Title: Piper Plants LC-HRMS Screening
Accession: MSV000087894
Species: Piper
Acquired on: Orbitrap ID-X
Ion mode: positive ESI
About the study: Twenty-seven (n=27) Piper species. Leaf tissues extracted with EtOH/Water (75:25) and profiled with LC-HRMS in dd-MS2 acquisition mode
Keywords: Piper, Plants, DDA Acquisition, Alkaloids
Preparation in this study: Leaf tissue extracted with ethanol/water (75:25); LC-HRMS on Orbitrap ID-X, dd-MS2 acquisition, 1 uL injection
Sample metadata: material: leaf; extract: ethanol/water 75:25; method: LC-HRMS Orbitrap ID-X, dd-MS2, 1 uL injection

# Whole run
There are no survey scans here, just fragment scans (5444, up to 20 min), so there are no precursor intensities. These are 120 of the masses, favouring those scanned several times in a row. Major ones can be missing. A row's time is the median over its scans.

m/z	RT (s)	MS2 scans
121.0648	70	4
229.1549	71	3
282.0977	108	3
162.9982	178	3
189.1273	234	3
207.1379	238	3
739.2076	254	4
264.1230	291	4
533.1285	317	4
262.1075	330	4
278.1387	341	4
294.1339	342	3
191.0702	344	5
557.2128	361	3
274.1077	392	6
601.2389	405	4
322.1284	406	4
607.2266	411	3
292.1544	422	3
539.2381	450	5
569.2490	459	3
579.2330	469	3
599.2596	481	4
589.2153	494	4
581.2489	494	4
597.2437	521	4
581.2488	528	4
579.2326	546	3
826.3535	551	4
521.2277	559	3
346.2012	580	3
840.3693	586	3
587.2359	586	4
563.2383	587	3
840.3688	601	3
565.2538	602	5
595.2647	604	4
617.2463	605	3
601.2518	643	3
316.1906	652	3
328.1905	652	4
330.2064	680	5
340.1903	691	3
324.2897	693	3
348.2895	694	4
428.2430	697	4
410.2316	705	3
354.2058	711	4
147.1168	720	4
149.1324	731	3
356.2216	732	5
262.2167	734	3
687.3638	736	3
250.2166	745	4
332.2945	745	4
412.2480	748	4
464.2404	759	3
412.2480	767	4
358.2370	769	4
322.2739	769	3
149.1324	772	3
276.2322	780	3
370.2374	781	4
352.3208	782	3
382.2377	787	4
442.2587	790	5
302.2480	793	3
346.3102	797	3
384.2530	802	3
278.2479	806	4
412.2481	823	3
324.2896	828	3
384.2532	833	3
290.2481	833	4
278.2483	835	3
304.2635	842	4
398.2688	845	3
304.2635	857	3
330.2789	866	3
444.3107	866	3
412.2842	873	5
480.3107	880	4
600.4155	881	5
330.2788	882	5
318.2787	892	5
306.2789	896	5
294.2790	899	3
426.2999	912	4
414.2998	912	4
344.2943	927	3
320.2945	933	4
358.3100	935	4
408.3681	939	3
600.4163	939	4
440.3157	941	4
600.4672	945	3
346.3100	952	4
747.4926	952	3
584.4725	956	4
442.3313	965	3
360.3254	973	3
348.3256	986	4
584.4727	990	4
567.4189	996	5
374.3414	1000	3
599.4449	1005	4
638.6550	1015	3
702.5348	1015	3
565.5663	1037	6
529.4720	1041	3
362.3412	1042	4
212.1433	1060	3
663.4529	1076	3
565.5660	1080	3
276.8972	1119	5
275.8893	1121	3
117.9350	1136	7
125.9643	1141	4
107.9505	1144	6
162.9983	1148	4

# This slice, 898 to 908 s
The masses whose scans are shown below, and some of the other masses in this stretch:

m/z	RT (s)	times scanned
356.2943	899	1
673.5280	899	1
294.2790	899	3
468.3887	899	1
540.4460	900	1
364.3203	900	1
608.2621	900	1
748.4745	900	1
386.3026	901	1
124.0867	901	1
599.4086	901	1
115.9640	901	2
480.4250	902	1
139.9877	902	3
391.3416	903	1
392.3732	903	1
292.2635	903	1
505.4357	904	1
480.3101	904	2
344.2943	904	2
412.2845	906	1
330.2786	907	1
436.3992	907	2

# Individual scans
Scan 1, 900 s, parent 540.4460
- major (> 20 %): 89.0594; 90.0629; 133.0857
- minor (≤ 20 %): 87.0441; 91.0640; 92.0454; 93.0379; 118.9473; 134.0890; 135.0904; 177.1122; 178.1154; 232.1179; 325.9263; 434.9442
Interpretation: Likely formula C28H58O8 ([M+NH4]+, ion C28H62NO8+). Estimated probability 0.88.
Peaks: m/z 87.0441 C4H7O2+
Possible structures for C28H58O8 [M+NH4]+ (probability): CCCCCCCCCCCCCCOCCOCCOCCOCCOCCOCCOCCO: 0.20; CCCCCCCCCCCCC(C)OCCOCCOCCOCCOCCOCCOCCO (in silico): 0.08; other: 0.72

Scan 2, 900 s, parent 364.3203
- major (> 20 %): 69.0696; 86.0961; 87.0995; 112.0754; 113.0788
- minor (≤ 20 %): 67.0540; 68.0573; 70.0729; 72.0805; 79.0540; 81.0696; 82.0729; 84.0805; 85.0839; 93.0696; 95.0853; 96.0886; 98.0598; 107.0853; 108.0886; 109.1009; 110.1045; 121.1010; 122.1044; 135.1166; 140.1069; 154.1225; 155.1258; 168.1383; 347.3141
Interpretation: A weak lead: FA 18:2;O amide of piperidine, C23H41NO2, [M+H]+. Estimated probability 0.56.
Peaks: m/z 67.0540 C5H7+; m/z 69.0696 C5H9+; m/z 81.0696 C6H9+; m/z 84.0805 C5H10N+; m/z 86.0961 C5H12N+; m/z 93.0696 C7H9+; m/z 95.0853 C7H11+; m/z 112.0754 C6H10NO+; m/z 121.1010 C9H13+; m/z 154.1225 C9H16NO+

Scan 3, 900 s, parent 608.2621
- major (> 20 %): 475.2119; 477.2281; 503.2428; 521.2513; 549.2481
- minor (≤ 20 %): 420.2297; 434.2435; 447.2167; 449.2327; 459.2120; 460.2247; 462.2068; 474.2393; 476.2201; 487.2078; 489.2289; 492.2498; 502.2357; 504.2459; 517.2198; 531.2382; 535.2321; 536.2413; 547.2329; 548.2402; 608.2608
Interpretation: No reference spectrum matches. Formula candidates: C35H39NNaO7+ 0.08. Neutral losses: C5H8O4 to 476.2201.

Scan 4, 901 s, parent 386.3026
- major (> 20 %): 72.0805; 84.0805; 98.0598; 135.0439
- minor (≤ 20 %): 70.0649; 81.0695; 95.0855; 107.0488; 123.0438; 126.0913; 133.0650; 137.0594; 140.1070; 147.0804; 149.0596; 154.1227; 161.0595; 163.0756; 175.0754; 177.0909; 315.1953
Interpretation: Comes out with scan 2, and the two masses fit one molecule, C23H41NO2, as [M+H]+ there and [M+Na]+ here. A weak lead: FA 18:2;O amide of piperidine, C23H41NO2, [M+Na]+. Another ion of the same compound would help confirm this. Estimated probability 0.55.
Peaks: m/z 70.0649 C4H8N+; m/z 72.0805 C4H10N+; m/z 84.0805 C5H10N+; m/z 98.0598 C5H8NO+; m/z 135.0439 C8H7O2+; m/z 137.0594 C8H9O2+

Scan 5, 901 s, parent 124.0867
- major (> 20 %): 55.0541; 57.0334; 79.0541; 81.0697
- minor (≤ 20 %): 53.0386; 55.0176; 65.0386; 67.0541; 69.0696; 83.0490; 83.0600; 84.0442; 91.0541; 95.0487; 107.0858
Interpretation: Likely formula C6H9N3 ([M+H]+, ion C6H10N3+).

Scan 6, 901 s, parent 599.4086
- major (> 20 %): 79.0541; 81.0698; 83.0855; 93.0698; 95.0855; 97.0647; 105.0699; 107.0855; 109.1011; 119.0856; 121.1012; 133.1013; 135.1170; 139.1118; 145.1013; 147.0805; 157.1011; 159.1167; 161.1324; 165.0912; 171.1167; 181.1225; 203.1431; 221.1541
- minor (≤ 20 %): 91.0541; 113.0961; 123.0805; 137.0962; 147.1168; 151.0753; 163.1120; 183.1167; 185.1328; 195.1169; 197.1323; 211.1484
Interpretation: Tentative composition C40H55O4+. Estimated probability 0.81.
Peaks: m/z 79.0541 C6H7+; m/z 81.0698 C6H9+; m/z 83.0855 C6H11+; m/z 91.0541 C7H7+; m/z 93.0698 C7H9+; m/z 95.0855 C7H11+; m/z 97.0647 C6H9O+; m/z 105.0699 C8H9+; m/z 107.0855 C8H11+; m/z 109.1011 C8H13+; m/z 113.0961 C7H13O+; m/z 119.0856 C9H11+; m/z 121.1012 C9H13+; m/z 123.0805 C8H11O+; m/z 133.1013 C10H13+; m/z 135.1170 C10H15+; m/z 137.0962 C9H13O+; m/z 139.1118 C9H15O+; m/z 145.1013 C11H13+; m/z 147.0805 C10H11O+; m/z 147.1168 C11H15+; m/z 151.0753 C9H11O2+; m/z 157.1011 C12H13+; m/z 159.1167 C12H15+; m/z 161.1324 C12H17+; m/z 163.1120 C11H15O+; m/z 165.0912 C10H13O2+; m/z 171.1167 C13H15+; m/z 181.1225 C11H17O2+; m/z 183.1167 C14H15+; m/z 185.1328 C14H17+; m/z 195.1169 C15H15+; m/z 197.1323 C15H17+; m/z 203.1431 C14H19O+; m/z 211.1484 C16H19+; m/z 221.1541 C14H21O2+

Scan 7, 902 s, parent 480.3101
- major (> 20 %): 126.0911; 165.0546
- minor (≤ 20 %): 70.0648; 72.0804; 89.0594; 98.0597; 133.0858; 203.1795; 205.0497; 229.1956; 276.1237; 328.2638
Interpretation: Tentative composition C30H42NO4+. Estimated probability 0.83.
Peaks: m/z 70.0648 C4H8N+; m/z 72.0804 C4H10N+; m/z 98.0597 C5H8NO+; m/z 126.0911 C7H12NO+; m/z 165.0546 C9H9O3+; m/z 205.0497 C11H9O4+

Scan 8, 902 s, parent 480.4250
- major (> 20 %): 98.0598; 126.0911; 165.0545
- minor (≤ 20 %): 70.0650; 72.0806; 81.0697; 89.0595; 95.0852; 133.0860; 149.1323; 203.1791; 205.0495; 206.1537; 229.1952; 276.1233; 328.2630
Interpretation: Ion formula C26H58NO6+; adduct and structure open. A better scan would help confirm this. Estimated probability 0.93.

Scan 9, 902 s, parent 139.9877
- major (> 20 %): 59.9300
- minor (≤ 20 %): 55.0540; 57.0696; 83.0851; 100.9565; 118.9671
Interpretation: Likely inorganic or metal-containing ion. A better scan would help confirm this. Estimated probability 0.78.

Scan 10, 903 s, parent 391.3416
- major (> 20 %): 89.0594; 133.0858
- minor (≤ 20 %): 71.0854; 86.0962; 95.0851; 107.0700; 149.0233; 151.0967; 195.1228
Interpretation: [M+H]+ of C22H46O5; probably 2-[2-[2-(2-tetradecoxyethoxy)ethoxy]ethoxy]ethanol, CCCCCCCCCCCCCCOCCOCCOCCOCCO or a near isomer. Estimated probability 0.70.
Peaks: m/z 195.1228 C8H19O5+

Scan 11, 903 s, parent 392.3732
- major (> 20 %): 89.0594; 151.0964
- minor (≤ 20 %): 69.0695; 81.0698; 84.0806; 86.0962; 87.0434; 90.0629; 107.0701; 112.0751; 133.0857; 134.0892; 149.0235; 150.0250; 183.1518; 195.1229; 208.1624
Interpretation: [M+NH4]+ of C22H46O4; a weak lead is 2-[2-(2-hexadecoxyethoxy)ethoxy]ethanol, CCCCCCCCCCCCCCCCOCCOCCOCCO or something close to it. Estimated probability 0.66.
Peaks: m/z 151.0964 C6H15O4+

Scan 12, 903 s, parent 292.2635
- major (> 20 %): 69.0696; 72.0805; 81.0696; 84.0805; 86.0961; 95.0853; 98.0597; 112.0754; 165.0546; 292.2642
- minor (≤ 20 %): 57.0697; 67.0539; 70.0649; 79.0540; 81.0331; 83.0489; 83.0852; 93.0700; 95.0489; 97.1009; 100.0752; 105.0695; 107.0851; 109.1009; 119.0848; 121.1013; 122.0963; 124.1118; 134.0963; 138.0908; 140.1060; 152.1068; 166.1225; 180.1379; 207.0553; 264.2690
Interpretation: Ion formula C19H34NO+; adduct and structure open. Estimated probability 1.00.
Peaks: m/z 57.0697 C4H9+; m/z 67.0539 C5H7+; m/z 69.0696 C5H9+; m/z 70.0649 C4H8N+; m/z 72.0805 C4H10N+; m/z 79.0540 C6H7+; m/z 81.0331 C5H5O+; m/z 81.0696 C6H9+; m/z 83.0489 C5H7O+; m/z 83.0852 C6H11+; m/z 84.0805 C5H10N+; m/z 86.0961 C5H12N+; m/z 93.0700 C7H9+; m/z 95.0489 C6H7O+; m/z 95.0853 C7H11+; m/z 97.1009 C7H13+; m/z 98.0597 C5H8NO+; m/z 100.0752 C5H10NO+; m/z 107.0851 C8H11+; m/z 109.1009 C8H13+; m/z 112.0754 C6H10NO+; m/z 119.0848 C9H11+; m/z 121.1013 C9H13+; m/z 122.0963 C8H12N+; m/z 124.1118 C8H14N+; m/z 138.0908 C8H12NO+; m/z 152.1068 C9H14NO+; m/z 166.1225 C10H16NO+; m/z 180.1379 C11H18NO+; m/z 264.2690 C18H34N+ (CO lost); m/z 292.2642 precursor

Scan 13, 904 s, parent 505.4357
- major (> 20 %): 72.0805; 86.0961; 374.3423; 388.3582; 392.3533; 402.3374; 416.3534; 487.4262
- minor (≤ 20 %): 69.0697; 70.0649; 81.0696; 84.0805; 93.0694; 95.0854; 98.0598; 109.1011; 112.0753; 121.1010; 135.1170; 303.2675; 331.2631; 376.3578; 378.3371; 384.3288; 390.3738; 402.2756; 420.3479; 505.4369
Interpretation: Tentative composition C31H57N2O3+. Estimated probability 0.57.
Peaks: m/z 70.0649 C4H8N+; m/z 72.0805 C4H10N+; m/z 81.0696 C6H9+; m/z 84.0805 C5H10N+; m/z 86.0961 C5H12N+; m/z 95.0854 C7H11+; m/z 98.0598 C5H8NO+; m/z 112.0753 C6H10NO+; m/z 121.1010 C9H13+; m/z 331.2631 C22H35O2+; m/z 374.3423 C25H44NO+; m/z 376.3578 C25H46NO+; m/z 378.3371 C24H44NO2+; m/z 390.3738 C26H48NO+; m/z 402.3374 C26H44NO2+; m/z 487.4262 C31H55N2O2+ (H2O lost); m/z 505.4369 precursor

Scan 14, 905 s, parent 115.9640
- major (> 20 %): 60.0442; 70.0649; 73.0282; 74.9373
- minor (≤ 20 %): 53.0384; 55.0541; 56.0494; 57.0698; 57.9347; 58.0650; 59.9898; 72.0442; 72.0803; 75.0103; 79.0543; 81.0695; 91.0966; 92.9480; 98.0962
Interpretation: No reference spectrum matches. No formula scored well.

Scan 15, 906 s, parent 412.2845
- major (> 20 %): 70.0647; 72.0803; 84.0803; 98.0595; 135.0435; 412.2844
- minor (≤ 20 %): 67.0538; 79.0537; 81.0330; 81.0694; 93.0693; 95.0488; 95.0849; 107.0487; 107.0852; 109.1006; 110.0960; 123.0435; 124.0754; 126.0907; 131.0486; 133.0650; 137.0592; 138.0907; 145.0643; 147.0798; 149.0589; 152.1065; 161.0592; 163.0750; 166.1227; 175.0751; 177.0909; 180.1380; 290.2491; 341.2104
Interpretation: Ion formula C26H38NO3+; adduct and structure open. Estimated probability 1.00.
Peaks: m/z 67.0538 C5H7+; m/z 70.0647 C4H8N+; m/z 72.0803 C4H10N+; m/z 81.0694 C6H9+; m/z 84.0803 C5H10N+; m/z 93.0693 C7H9+; m/z 95.0849 C7H11+; m/z 98.0595 C5H8NO+; m/z 123.0435 C7H7O2+; m/z 126.0907 C7H12NO+; m/z 135.0435 C8H7O2+; m/z 137.0592 C8H9O2+; m/z 149.0589 C9H9O2+; m/z 152.1065 C9H14NO+; m/z 161.0592 C10H9O2+; m/z 163.0750 C10H11O2+; m/z 175.0751 C11H11O2+; m/z 177.0909 C11H13O2+; m/z 412.2844 precursor

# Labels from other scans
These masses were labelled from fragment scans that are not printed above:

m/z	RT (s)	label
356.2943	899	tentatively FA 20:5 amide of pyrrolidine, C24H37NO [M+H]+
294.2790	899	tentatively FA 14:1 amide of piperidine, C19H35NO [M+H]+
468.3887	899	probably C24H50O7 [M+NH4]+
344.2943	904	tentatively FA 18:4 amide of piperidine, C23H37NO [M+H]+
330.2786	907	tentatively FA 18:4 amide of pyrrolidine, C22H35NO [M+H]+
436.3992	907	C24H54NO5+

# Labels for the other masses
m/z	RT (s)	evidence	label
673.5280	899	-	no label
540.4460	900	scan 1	probably C28H58O8 [M+NH4]+
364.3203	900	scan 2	tentatively FA 18:2;O amide of piperidine, C23H41NO2 [M+H]+
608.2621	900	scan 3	no label
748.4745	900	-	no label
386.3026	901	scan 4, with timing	probably [M+Na]+ of the molecule that gives 364.3203 (tentatively FA 18:2;O amide of piperidine)
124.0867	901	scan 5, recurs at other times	probably C6H9N3 [M+H]+ (perhaps background, or a peak's tail)
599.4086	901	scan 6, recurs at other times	tentatively C40H55O4+ (perhaps background, or a peak's tail)
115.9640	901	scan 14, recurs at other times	no label (perhaps background, or a peak's tail)
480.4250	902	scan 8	probably C26H58NO6+
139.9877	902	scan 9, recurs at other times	probably an inorganic or metal-containing ion (perhaps background, or a peak's tail)
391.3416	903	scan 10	likely 2-[2-[2-(2-tetradecoxyethoxy)ethoxy]ethoxy]ethanol or an isomer, C22H46O5 [M+H]+, usually a lab contaminant
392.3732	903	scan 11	tentatively 2-[2-(2-hexadecoxyethoxy)ethoxy]ethanol or an isomer, C22H46O4 [M+NH4]+, usually a lab contaminant
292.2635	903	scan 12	C19H34NO+
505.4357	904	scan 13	tentatively C31H57N2O3+
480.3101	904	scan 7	tentatively C30H42NO4+
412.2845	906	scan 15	C26H38NO3+

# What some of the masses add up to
- At 900 s, 2 masses probably come from one molecule, tentatively FA 18:2;O amide of piperidine (C23H41NO2): 364.3203 [M+H]+ and 386.3026 [M+Na]+.